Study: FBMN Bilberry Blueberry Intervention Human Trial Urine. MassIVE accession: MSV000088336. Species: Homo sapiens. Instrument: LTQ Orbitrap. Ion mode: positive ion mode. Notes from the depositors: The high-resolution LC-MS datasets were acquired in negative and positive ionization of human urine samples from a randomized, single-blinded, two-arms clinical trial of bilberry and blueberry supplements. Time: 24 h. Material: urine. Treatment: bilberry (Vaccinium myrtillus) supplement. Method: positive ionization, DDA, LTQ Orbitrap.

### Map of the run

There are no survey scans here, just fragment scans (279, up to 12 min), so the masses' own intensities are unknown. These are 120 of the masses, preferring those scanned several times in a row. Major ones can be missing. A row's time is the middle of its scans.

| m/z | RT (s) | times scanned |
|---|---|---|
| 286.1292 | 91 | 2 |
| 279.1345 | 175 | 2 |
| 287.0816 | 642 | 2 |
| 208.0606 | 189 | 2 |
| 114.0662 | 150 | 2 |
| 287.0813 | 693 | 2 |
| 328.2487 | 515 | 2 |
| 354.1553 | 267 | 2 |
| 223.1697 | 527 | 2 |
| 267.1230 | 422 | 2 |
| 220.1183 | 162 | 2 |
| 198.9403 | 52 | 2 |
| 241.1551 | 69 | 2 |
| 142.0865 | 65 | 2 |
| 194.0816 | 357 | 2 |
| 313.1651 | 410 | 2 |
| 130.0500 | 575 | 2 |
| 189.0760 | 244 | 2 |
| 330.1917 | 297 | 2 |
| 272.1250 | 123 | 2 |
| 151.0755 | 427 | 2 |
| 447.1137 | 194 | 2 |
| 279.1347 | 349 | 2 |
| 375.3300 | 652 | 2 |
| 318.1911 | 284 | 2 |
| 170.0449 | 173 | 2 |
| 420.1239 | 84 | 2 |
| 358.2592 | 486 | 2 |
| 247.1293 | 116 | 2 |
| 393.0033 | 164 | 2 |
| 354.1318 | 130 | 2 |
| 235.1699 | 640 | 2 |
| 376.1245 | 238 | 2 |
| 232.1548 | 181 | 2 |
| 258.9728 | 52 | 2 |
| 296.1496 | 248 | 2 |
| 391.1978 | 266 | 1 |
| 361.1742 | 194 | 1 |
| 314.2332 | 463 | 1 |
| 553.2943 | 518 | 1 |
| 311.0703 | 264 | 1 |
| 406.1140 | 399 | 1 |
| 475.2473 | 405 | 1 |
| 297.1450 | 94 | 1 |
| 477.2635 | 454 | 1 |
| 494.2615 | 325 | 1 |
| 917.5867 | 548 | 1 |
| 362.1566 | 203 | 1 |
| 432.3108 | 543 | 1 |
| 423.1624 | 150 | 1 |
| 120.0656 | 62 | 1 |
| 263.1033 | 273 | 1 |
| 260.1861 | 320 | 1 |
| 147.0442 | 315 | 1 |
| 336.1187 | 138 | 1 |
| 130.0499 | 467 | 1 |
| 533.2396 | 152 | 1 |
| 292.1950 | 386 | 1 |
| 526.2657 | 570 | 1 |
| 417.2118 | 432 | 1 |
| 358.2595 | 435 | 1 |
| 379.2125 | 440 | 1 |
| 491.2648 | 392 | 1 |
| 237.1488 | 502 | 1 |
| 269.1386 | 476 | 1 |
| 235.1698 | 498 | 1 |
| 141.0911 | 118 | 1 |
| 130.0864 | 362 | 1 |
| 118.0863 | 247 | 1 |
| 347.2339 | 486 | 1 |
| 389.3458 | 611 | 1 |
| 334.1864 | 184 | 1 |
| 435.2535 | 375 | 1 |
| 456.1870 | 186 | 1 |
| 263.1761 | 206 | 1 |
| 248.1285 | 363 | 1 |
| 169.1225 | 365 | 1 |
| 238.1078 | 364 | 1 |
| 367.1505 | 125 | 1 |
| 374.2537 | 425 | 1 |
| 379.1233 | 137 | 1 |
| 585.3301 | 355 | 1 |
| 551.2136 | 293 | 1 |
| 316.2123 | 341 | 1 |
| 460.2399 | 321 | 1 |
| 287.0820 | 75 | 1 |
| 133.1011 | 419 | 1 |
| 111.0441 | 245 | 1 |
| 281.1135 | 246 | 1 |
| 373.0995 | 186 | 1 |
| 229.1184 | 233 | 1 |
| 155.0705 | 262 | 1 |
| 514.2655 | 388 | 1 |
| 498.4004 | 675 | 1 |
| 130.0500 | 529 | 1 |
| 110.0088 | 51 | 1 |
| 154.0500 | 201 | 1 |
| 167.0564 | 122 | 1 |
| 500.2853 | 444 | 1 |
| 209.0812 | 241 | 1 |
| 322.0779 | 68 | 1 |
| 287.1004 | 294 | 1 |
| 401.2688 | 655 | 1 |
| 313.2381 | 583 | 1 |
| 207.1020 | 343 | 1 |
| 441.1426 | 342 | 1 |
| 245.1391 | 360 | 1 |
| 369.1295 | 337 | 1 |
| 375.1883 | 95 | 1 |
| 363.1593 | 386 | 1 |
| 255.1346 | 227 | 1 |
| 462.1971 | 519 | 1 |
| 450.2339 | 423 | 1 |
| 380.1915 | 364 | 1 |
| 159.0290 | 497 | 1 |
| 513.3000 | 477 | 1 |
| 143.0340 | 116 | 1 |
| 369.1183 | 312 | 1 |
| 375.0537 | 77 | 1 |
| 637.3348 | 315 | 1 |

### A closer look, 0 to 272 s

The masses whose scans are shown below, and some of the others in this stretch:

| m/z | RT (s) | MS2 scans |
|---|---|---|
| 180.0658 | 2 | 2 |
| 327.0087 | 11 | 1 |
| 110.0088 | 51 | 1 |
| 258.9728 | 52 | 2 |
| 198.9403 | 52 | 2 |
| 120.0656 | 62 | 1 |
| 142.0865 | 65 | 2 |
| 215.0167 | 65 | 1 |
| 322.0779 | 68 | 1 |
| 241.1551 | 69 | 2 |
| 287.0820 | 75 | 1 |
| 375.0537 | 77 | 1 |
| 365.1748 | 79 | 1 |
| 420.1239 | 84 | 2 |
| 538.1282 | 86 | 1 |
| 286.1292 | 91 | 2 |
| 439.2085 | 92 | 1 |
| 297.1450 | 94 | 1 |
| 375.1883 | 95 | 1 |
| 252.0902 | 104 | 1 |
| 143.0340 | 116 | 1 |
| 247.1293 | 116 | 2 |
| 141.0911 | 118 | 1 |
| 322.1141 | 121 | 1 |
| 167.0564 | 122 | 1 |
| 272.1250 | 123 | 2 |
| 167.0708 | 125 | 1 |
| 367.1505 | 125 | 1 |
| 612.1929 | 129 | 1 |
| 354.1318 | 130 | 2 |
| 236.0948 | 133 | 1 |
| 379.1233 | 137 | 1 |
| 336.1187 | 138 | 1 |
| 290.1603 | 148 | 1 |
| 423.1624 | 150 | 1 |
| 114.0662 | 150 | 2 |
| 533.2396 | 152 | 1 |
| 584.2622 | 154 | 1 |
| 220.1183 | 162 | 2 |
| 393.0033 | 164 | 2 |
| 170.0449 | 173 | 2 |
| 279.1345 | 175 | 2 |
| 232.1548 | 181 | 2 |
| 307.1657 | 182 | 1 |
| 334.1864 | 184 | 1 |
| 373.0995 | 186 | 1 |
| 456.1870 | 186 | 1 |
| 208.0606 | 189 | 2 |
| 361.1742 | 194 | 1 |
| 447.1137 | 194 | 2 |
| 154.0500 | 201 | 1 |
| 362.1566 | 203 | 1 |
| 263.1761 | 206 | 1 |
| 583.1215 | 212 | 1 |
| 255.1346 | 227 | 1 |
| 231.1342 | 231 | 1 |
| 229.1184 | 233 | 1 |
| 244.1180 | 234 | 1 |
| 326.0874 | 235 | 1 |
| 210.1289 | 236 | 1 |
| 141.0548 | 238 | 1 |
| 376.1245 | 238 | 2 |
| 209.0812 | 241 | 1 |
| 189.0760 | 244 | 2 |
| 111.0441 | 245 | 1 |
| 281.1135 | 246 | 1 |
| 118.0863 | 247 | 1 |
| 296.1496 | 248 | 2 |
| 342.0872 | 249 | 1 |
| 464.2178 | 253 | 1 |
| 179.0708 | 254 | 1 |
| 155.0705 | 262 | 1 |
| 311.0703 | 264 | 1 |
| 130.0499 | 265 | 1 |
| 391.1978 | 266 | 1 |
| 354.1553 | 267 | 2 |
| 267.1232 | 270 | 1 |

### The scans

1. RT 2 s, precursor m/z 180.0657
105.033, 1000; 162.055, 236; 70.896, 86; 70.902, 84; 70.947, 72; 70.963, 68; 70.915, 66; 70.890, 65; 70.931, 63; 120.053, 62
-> Neutral losses: H2O to 162.055, C2H5NO2 to 105.033. [M+H]+ of C9H9NO3; best candidate, uncertain: Hippuric acid, O=C(O)CNC(=O)c1ccccc1. A better scan would help confirm this. Confidence 0.70.
Ranked candidates for C9H9NO3 [M+H]+: Hippuric acid, O=C(O)CNC(=O)c1ccccc1 70% | none of these 30%

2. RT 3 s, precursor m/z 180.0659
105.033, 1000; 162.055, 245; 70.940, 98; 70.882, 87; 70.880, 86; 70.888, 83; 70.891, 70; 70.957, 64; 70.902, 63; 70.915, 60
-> Neutral losses: H2O to 162.055, C2H5NO2 to 105.033. Peaks explained: 162.055 C9H8NO2+, 105.033 C7H5O+. [M+H]+ of C9H9NO3; probably Hippuric acid, O=C(O)CNC(=O)c1ccccc1 or a near isomer. Confidence 0.71. Class: Benzene and substituted derivatives.
Ranked candidates for C9H9NO3 [M+H]+: Hippuric acid, O=C(O)CNC(=O)c1ccccc1 37% | none of these 63%

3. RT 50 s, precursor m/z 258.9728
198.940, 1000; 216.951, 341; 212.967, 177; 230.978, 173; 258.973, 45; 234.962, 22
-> Reads as inorganic or metal-containing ion. Confidence 0.80.

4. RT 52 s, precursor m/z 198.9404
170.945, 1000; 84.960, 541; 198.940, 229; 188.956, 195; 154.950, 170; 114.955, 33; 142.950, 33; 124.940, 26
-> Reads as inorganic or metal-containing ion. Confidence 0.80.

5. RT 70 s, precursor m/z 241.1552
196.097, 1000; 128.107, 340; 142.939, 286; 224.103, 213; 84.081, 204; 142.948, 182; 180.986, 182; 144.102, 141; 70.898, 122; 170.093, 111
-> Neutral losses: C2H7N to 196.097. Tentative composition C12H21N2O3+. A better scan would help confirm this. Confidence 0.87.

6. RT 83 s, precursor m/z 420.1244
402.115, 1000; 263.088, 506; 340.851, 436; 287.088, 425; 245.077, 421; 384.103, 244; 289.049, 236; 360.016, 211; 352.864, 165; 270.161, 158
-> Neutral losses: 2 H2O to 384.103. No formula scored well. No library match.

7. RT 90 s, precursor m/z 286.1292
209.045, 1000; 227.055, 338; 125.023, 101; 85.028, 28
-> Neutral losses: C3H9N to 227.055. Ranked ion formulas (unconfirmed): C13H20NO6+ 0.42. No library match.

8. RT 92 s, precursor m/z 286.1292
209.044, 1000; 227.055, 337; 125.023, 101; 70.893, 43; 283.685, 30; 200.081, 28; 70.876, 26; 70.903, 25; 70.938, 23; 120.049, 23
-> Neutral losses: C3H9N to 227.055. Ranked ion formulas (unconfirmed): C13H20NO6+ 0.18. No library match.

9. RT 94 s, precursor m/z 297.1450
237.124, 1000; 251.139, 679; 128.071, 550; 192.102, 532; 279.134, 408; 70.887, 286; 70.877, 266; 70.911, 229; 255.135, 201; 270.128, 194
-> Neutral losses: H2O to 279.134, C2H2O to 255.135, CH2O2 to 251.139, C2H4O2 to 237.124. No formula scored well. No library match.

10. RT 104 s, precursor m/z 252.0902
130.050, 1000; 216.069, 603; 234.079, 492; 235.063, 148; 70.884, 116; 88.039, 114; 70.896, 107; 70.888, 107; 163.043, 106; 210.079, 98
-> Assigned product ions: 235.063 C9H15O5S+, 234.079 C9H16NO4S+, 216.069 C9H14NO3S+, 130.050 C5H8NO3+. Ion C9H18NO5S+, likely [M+H]+ of C9H17NO5S; structure open. Confidence 0.94. Class: Carboxylic acids and derivatives.
Ranked candidates for C9H17NO5S [M+H]+: N-Acetyl-S- (3,4-dihydroxybutyl)-cysteine, CC(=O)NC(CSCCC(O)CO)C(=O)O 15% | CC(=O)NC(CSCC(O)C(C)O)C(=O)O (in silico) 3% | none of these 82%

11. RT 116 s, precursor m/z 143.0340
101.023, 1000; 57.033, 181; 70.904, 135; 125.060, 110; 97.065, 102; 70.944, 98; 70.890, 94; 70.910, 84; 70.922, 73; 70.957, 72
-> Neutral losses: C2H2O to 101.023, C3H2O3 to 57.033. Tentative composition C6H7O4+. Confidence 0.77.

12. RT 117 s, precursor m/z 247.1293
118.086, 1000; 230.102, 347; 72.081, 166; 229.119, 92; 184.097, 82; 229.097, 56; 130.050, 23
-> Neutral losses: NH3 to 230.102, C5H7NO3 to 118.086. Assigned product ions: 230.102 C10H16NO5+, 184.097 C9H14NO3+, 118.086 C5H12NO2+, 72.081 C4H10N+. [M+H]+ of C10H18N2O5; best candidate, uncertain: gamma-glutamylvaline, CC(C)C(NC(=O)CCC(N)C(=O)O)C(=O)O. Confidence 0.52.
Ranked candidates for C10H18N2O5 [M+H]+: gamma-glutamylvaline, CC(C)C(NC(=O)CCC(N)C(=O)O)C(=O)O 52% | 2-amino-5-[[(1S)-1-carboxybutyl]amino]-5-oxopentanoic acid, CCCC(NC(=O)CCC(N)C(=O)O)C(=O)O 8% | none of these 40%

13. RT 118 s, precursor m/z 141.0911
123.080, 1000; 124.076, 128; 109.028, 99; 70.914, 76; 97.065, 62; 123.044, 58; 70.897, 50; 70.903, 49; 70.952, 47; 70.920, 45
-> Neutral losses: H2O to 123.080. Ion C8H13O2+, likely [M+H]+ of C8H12O2; structure open. Confidence 0.81.

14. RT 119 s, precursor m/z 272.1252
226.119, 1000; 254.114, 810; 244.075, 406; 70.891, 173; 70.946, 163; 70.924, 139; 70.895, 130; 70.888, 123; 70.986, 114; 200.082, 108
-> Neutral losses: H2O to 254.114, CH2O2 to 226.119. Tentative composition C14H19NNaO3+.

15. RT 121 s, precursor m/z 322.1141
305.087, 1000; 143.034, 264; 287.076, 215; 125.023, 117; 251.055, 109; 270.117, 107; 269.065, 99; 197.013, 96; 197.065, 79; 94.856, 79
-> Neutral losses: NH3 to 305.087, H2O + NH3 to 287.076. Tentative composition C13H16N5O5+. Confidence 0.63.

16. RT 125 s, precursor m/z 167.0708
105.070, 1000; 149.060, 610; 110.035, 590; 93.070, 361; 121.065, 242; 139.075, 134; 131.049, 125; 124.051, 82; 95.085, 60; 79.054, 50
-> Neutral losses: H2O to 149.060, CO to 139.075, CH2O2 to 121.065, C2H2O3 to 93.070. No formula scored well. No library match.

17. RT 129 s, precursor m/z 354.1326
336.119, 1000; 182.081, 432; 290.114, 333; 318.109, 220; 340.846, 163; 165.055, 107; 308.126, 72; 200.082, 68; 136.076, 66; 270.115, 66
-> Tentative composition C20H20NO5+.

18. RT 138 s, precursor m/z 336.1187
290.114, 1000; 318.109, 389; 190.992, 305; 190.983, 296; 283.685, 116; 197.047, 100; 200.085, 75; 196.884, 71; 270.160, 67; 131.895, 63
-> Neutral losses: H2O to 318.109, CH2O2 to 290.114. Ion C15H18N3O6+, likely [M+H]+ of C15H17N3O6; structure open.

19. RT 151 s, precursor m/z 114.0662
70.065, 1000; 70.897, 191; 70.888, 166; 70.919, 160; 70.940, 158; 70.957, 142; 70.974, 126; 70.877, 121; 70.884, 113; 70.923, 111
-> Ion C4H8N3O+, likely [M+H]+ of C4H7N3O; structure open. Much of the strong signal is not assigned to this ion.

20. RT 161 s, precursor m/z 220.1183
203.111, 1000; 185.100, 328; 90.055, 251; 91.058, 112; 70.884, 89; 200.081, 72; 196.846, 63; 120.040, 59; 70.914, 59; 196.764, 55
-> Tentative composition C9H18NO5+. A better scan would help confirm this. Much of the strong signal is not assigned to this ion.

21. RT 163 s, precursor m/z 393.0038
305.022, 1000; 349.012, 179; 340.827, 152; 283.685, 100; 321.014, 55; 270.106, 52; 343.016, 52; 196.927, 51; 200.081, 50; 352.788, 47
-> Tentative composition C17H11Cl2N2O5+.

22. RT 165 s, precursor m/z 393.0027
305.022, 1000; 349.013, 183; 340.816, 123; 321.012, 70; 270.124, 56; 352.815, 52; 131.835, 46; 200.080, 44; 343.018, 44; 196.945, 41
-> Neutral losses: CO2 to 349.013. No formula scored well. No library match.

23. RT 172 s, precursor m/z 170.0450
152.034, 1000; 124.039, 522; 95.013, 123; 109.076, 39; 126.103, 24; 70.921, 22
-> Neutral losses: H2O to 152.034, CH2O2 to 124.039, C2H5NO2 to 95.013. Likely N-(2-furoyl)glycine, O=C(O)CNC(=O)c1ccco1 (C7H7NO4, [M+H]+). Confidence 0.76. Class: Carboxylic acids and derivatives.
Ranked candidates for C7H7NO4 [M+H]+: N-(2-furoyl)glycine, O=C(O)CNC(=O)c1ccco1 76% | none of these 24%

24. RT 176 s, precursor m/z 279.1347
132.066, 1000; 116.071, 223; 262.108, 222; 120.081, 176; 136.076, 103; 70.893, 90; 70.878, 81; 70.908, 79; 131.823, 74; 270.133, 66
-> Neutral losses: NH3 to 262.108. Ion C14H19N2O4+, likely [M+H]+ of C14H18N2O4; structure open. A better scan would help confirm this. Confidence 0.75.
Ranked candidates for C14H18N2O4 [M+H]+: NC(Cc1ccccc1)C(=O)N1CC(O)CC1C(=O)O 33% | alpha-ribazole, Cc1cc2ncn(C3OC(CO)C(O)C3O)c2cc1C 3% | none of these 64%

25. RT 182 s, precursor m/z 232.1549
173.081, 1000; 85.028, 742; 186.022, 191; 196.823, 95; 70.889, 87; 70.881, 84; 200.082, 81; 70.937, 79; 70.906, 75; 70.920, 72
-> Neutral losses: C3H9N to 173.081. Tentative composition C11H22NO4+. A better scan would help confirm this. Confidence 0.70.

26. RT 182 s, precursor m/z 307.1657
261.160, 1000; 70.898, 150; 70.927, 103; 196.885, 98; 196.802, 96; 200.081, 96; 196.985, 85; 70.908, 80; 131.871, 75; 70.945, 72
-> Neutral losses: CH2O2 to 261.160. Tentative composition C16H23N2O4+. A better scan would help confirm this. Confidence 0.79.

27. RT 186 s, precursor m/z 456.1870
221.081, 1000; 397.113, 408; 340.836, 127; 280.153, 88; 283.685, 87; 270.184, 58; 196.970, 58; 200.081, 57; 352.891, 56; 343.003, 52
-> Neutral losses: C3H9N to 397.113. No formula scored well. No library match.

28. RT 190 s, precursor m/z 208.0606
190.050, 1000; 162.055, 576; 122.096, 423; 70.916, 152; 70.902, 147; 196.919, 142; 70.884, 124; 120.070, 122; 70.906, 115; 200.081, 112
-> Neutral losses: H2O to 190.050, CH2O2 to 162.055. Tentative composition C10H10NO4+. Much of the strong signal is not assigned to this ion.

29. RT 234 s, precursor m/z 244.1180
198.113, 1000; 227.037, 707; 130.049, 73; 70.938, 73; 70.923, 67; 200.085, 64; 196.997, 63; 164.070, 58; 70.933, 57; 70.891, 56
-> Fragments: 198.113 C10H16NO3+, 164.070 C9H10NO2+, 130.049 C5H8NO3+. The ion is C11H18NO5+. Confidence 0.95.

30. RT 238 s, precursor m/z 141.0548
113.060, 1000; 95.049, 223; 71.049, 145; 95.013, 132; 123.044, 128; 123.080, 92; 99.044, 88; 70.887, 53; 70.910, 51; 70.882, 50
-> The ion is C7H9O3+. Confidence 0.99.

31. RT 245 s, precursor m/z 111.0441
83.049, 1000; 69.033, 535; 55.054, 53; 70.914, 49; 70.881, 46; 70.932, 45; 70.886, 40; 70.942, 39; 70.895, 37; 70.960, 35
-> The ion is C6H7O2+. Confidence 1.00.
Ranked candidates: Hydroquinone, Oc1ccc(O)cc1 as [M+H]+ 15% | 5-acetyloxolan-2-one, CC(=O)C1CCC(=O)O1 as [M+H-H2O]+ 6% | none of these 79%

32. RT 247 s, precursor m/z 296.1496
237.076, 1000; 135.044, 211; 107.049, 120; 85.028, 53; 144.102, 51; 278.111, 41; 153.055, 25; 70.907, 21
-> The ion is C15H22NO5+. Confidence 1.00.

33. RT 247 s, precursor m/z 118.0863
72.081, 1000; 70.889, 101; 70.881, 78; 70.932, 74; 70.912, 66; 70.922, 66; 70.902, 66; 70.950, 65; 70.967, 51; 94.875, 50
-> The ion is C5H12NO2+. Confidence 0.99.

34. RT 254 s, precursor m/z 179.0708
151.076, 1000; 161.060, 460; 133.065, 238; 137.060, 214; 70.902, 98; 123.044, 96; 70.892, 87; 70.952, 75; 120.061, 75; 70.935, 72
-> Neutral losses: H2O to 161.060, CO to 151.076, C2H2O to 137.060, CH2O2 to 133.065. Tentative composition C10H11O3+. This spectrum alone may not be enough to confirm it. Confidence 0.59.
Ranked candidates for C10H10O3 [M+H]+: 5,6-dihydroxy-2-methyl-2,3-dihydroinden-1-one, CC1Cc2cc(O)c(O)cc2C1=O 10% | none of these 90%

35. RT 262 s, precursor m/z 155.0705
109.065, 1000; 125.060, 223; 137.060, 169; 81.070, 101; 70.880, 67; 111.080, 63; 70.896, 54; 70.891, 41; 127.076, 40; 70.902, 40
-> The ion is C8H11O3+. Confidence 1.00.

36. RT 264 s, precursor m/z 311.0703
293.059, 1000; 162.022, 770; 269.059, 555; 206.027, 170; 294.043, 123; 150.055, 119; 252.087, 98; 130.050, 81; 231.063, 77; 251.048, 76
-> Ion C13H15N2O5S+, likely [M+H]+ of C13H14N2O5S; structure open. Confidence 0.90. Class: Carboxylic acids and derivatives.

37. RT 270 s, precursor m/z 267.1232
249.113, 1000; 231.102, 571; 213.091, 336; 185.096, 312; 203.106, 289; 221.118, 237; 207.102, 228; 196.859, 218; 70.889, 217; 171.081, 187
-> Neutral losses: H2O to 249.113, 2 H2O to 231.102, 3 H2O to 213.091, CH2O2 + H2O to 203.106. Peaks explained: 249.113 C14H17O4+, 213.091 C14H13O2+. The ion is C14H19O5+.

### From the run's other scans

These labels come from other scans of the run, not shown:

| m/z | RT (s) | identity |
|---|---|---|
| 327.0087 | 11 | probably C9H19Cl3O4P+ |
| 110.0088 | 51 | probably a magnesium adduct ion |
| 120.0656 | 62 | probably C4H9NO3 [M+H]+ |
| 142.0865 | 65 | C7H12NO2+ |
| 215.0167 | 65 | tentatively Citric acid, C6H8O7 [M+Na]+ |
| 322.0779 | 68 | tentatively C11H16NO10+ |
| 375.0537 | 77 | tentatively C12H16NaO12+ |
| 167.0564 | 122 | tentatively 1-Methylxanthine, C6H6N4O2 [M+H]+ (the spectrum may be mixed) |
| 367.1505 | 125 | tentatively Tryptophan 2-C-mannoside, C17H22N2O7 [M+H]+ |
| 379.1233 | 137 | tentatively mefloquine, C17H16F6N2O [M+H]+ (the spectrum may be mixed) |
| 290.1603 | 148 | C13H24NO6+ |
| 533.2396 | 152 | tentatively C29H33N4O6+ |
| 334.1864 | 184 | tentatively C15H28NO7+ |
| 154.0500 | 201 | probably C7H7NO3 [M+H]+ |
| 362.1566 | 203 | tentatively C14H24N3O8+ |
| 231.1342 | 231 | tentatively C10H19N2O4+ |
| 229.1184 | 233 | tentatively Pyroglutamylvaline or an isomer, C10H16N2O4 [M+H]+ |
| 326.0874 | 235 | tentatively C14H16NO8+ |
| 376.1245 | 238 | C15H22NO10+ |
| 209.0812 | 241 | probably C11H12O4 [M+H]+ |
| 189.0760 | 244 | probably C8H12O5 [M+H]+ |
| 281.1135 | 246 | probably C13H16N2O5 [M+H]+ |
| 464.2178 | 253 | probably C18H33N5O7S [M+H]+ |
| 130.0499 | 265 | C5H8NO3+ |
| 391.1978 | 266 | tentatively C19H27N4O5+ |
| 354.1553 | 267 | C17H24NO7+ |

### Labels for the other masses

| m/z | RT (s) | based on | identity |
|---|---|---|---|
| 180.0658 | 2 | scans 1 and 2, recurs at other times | likely Hippuric acid or an isomer, C9H9NO3 [M+H]+ (perhaps background, or a peak's tail) |
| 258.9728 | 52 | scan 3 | probably an inorganic or metal-containing ion |
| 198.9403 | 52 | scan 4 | probably an inorganic or metal-containing ion |
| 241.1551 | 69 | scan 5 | tentatively C12H21N2O3+ |
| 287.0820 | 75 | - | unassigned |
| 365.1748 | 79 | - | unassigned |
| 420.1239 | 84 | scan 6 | unassigned |
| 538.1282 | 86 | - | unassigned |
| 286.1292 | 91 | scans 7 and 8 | unassigned |
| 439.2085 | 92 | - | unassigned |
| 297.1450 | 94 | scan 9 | unassigned |
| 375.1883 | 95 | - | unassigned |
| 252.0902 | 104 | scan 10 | probably C9H17NO5S [M+H]+ |
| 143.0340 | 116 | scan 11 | tentatively C6H7O4+ |
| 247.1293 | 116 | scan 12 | tentatively gamma-glutamylvaline, C10H18N2O5 [M+H]+ |
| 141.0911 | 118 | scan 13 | probably C8H12O2 [M+H]+ |
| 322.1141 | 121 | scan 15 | tentatively C13H16N5O5+ |
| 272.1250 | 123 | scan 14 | tentatively C14H19NNaO3+ |
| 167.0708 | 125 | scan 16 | unassigned |
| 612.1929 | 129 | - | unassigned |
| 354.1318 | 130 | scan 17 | tentatively C20H20NO5+ |
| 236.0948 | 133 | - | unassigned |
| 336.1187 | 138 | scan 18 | probably C15H17N3O6 [M+H]+ |
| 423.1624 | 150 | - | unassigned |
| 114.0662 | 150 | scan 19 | probably C4H7N3O [M+H]+ (the spectrum may be mixed) |
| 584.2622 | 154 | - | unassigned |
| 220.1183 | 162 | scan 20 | tentatively C9H18NO5+ (the spectrum may be mixed) |
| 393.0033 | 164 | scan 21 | tentatively C17H11Cl2N2O5+ |
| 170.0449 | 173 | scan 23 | likely N-(2-furoyl)glycine, C7H7NO4 [M+H]+ |
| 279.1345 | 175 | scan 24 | probably C14H18N2O4 [M+H]+ |
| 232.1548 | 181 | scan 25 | tentatively C11H22NO4+ |
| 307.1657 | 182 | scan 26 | tentatively C16H23N2O4+ |
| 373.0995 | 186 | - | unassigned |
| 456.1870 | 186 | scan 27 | unassigned |
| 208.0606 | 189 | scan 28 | tentatively C10H10NO4+ (the spectrum may be mixed) |
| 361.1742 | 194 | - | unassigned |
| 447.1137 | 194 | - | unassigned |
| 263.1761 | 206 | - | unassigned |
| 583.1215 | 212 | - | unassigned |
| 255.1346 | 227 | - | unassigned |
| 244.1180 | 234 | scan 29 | C11H18NO5+ |
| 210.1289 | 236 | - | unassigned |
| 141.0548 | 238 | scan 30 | C7H9O3+ |
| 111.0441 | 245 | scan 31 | C6H7O2+ |
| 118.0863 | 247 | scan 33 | C5H12NO2+ |
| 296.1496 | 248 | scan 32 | C15H22NO5+ |
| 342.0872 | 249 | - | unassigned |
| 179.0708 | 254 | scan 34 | tentatively C10H11O3+ |
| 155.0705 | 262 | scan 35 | C8H11O3+ |
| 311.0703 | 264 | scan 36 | probably C13H14N2O5S [M+H]+ |
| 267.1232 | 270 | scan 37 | probably C14H19O5+ |